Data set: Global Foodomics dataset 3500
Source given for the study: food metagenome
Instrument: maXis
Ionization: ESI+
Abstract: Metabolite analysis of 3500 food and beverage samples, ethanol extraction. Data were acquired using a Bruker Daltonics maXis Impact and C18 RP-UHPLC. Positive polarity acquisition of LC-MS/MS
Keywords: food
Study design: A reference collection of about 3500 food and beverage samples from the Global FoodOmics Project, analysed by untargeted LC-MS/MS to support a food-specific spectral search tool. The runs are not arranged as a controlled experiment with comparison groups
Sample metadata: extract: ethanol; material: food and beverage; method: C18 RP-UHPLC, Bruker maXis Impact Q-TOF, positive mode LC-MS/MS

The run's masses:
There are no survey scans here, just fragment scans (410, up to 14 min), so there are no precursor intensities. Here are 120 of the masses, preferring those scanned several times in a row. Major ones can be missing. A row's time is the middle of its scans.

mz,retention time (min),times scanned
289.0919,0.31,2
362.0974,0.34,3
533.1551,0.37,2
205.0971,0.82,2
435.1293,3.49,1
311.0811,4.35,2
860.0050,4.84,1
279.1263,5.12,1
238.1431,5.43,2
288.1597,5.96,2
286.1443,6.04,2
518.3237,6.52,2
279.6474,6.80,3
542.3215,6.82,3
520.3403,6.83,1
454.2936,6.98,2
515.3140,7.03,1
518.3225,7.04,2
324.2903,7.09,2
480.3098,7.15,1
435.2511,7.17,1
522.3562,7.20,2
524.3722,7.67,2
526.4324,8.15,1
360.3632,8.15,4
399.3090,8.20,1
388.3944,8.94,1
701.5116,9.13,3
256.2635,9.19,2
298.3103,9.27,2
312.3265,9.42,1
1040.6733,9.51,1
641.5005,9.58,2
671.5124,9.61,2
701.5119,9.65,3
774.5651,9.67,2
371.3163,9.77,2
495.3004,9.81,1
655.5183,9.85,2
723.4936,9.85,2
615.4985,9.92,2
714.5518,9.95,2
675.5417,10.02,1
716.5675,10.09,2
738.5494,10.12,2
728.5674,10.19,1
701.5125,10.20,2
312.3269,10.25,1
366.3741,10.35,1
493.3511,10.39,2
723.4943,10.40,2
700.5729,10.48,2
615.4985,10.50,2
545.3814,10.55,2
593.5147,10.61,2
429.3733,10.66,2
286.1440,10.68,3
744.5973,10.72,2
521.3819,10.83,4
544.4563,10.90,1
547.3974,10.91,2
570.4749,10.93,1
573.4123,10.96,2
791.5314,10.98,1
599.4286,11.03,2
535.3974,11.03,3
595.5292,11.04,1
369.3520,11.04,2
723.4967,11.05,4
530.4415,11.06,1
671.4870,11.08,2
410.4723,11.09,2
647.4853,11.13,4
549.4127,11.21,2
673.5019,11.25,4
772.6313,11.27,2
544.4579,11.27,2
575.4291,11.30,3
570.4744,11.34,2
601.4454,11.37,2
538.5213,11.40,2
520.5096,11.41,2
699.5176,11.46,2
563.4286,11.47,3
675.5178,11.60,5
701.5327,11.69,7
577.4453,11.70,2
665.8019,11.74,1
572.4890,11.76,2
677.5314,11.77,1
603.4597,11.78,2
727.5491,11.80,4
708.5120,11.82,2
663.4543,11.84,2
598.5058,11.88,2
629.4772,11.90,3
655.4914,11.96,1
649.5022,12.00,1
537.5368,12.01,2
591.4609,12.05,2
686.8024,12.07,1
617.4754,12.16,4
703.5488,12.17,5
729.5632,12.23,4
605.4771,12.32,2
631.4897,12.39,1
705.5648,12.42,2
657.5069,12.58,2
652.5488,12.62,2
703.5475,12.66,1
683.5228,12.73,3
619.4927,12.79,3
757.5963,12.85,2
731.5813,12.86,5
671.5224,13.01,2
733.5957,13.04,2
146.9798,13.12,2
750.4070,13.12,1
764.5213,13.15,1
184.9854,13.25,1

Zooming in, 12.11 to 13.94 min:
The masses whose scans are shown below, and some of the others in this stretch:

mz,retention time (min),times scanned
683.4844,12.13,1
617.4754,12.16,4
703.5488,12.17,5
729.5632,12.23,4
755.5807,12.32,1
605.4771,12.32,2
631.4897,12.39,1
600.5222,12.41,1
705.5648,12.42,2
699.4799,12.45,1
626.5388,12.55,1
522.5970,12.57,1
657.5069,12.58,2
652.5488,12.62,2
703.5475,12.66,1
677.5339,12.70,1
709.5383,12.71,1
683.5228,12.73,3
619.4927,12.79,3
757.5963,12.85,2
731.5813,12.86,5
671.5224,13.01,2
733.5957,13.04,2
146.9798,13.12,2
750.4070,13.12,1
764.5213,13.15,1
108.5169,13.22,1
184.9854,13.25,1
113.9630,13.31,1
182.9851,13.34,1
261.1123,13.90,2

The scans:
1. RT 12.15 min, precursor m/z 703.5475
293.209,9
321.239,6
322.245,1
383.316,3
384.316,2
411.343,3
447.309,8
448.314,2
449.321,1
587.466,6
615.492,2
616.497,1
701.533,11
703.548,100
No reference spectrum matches. No confident formula.

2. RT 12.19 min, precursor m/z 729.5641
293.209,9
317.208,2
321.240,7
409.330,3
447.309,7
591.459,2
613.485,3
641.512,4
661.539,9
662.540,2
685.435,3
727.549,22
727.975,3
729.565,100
Ion formula probably C43H78NaO7+. A better scan would help confirm this.
Peak formulas, by exact mass: 729.565 = C43H78NaO7+ precursor | 321.240 = C18H34NaO3+ | 317.208 = C18H30NaO3+ | 293.209 = C16H30NaO3+

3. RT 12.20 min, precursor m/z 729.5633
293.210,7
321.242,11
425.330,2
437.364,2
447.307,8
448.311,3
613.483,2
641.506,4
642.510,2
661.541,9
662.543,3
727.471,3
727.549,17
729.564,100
Ion formula probably C43H78NaO7+. A better scan would help confirm this.

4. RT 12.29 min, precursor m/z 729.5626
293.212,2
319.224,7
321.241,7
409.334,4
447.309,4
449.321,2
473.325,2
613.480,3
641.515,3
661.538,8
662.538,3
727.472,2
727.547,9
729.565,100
Ion formula probably C43H78NaO7+. A better scan would help confirm this.
Peak formulas, by exact mass: 729.565 = C43H78NaO7+ precursor | 641.515 = C41H69O5+ | 613.480 = C37H66NaO5+ (loss of C6H12O2) | 473.325 = C27H46NaO5+ | 449.321 = C25H46NaO5+ | 321.241 = C20H33O3+ | 319.224 = C18H32NaO3+

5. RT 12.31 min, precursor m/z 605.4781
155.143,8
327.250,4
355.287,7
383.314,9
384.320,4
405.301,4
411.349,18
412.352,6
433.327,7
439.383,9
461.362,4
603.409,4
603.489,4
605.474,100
Ion formula probably C35H66NaO6+. A better scan would help confirm this.

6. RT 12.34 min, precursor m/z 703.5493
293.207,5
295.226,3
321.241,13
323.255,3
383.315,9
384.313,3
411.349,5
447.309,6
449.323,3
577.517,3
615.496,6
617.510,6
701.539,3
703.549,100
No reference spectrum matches. No confident formula.

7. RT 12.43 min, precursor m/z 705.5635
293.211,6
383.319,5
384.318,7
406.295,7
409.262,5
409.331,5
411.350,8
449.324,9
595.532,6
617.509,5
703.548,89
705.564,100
Ion formula probably C41H78NaO7+.

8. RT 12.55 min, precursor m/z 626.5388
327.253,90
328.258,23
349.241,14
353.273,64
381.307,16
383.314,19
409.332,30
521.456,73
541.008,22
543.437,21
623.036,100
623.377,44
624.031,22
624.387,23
Composition C37H72NO6+; not identified further. Much of the strong signal is not assigned to this ion.

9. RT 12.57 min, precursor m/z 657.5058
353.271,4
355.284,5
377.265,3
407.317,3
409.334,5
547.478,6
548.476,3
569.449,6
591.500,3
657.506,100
Composition C39H70NaO6+; not identified further. This ion alone may not settle the call.

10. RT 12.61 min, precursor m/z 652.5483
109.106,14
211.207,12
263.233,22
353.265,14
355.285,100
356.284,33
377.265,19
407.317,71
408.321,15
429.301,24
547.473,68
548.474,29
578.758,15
Ion formula probably C39H74NO6+.
Peak formulas, by exact mass: 407.317 = C25H43O4+ | 355.285 = C21H39O4+

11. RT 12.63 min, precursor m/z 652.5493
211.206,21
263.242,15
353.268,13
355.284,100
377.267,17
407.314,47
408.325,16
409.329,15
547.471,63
Likely formula C39H70O6 ([M+NH4]+, ion C39H74NO6+). Likely class: Glycerolipids.
Peak formulas, by exact mass: 547.471 = C35H63O4+ (loss of C4H11NO2) | 409.329 = C25H45O4+ | 407.314 = C25H43O4+ | 355.284 = C21H39O4+ | 353.268 = C21H37O4+ | 211.206 = C14H27O+

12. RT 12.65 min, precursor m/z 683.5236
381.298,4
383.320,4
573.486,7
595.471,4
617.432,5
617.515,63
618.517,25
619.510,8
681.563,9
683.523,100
Ion formula probably C41H72NaO6+.
Peak formulas, by exact mass: 683.523 = C41H72NaO6+ precursor | 617.515 = C39H69O5+ (loss of C2H3NaO)

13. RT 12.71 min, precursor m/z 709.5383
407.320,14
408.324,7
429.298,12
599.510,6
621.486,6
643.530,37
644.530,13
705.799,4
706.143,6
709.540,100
Ion formula probably C43H74NaO6+.
Peak formulas, by exact mass: 709.540 = C43H74NaO6+ precursor | 643.530 = C41H71O5+ (loss of C2H3NaO)

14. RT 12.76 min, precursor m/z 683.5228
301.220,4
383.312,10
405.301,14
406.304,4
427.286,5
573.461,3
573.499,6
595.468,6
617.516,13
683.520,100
Ion formula probably C41H72NaO6+.
Peak formulas, by exact mass: 683.520 = C41H72NaO6+ precursor | 617.516 = C39H69O5+ (loss of C2H3NaO) | 573.499 = C39H66NaO+ (loss of C2H6O5) | 405.301 = C25H41O4+ | 383.312 = C21H44NaO4+

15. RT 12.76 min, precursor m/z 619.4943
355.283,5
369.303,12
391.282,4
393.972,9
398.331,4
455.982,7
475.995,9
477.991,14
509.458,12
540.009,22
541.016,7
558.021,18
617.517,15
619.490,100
Composition C36H68NaO6+; not identified further.

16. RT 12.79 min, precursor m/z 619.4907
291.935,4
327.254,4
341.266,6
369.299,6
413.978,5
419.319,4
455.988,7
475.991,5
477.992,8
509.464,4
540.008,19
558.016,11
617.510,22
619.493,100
Composition C36H68NaO6+; not identified further. A better scan would help confirm this.

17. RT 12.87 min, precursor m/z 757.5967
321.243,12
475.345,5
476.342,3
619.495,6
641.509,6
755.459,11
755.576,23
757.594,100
Composition C45H82NaO7+; not identified further.

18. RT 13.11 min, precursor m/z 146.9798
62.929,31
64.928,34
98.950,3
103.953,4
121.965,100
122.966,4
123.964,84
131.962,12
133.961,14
Reads as inorganic or metal-containing ion.

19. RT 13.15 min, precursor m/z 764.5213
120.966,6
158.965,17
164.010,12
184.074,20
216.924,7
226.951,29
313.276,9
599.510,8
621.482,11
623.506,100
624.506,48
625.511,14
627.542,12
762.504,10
Composition C43H75NO8P+; not identified further.

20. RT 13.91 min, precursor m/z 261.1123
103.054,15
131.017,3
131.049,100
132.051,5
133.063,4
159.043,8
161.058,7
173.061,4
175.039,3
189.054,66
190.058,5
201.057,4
Likely formula C15H16O4 ([M+H]+, ion C15H17O4+). Likely class: Coumarins and derivatives.
Candidates, with the chance of each: Meranzin, COc1ccc2ccc(=O)oc2c1CC(O)C(C)(C)O as [M+H-H2O]+ (0.13) | Isomeranzin, COc1ccc2ccc(=O)oc2c1CC(=O)C(C)C as [M+H]+ (0.09) | Meranzin, COc1ccc2ccc(=O)oc2c1CC1OC1(C)C as [M+H]+ (0.08) | something else (0.70)
Peak formulas, by exact mass: 189.054 = C11H9O3+ (loss of C4H8O) | 159.043 = C10H7O2+ (loss of C5H10O2) | 131.049 = C9H7O+ (loss of C6H10O3) | 103.054 = C8H7+ (loss of C7H10O4)

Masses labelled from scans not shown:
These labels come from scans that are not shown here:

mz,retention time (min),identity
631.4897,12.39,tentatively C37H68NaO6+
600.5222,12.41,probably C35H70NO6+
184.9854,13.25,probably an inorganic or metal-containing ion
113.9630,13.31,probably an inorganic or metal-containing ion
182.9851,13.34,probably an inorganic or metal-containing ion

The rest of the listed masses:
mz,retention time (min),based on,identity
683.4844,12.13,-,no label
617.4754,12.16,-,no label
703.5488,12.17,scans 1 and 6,no label
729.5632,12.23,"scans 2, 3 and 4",tentatively C43H78NaO7+
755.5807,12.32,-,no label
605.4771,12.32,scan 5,tentatively C35H66NaO6+
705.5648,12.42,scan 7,tentatively C41H78NaO7+
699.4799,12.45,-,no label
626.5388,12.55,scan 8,probably C37H72NO6+ (the spectrum may be mixed)
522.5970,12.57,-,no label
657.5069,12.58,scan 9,probably C39H70NaO6+
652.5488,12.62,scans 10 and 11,probably C39H70O6 [M+NH4]+
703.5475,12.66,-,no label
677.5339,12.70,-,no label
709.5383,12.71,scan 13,tentatively C43H74NaO6+
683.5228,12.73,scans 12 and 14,tentatively C41H72NaO6+
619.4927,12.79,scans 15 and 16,probably C36H68NaO6+
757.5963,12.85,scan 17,probably C45H82NaO7+
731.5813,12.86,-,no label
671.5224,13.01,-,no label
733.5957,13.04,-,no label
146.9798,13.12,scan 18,probably an inorganic or metal-containing ion
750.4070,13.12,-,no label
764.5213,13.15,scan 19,probably C43H75NO8P+
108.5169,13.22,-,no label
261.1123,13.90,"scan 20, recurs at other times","probably C15H16O4 [M+H]+ (perhaps background, or a peak's tail)"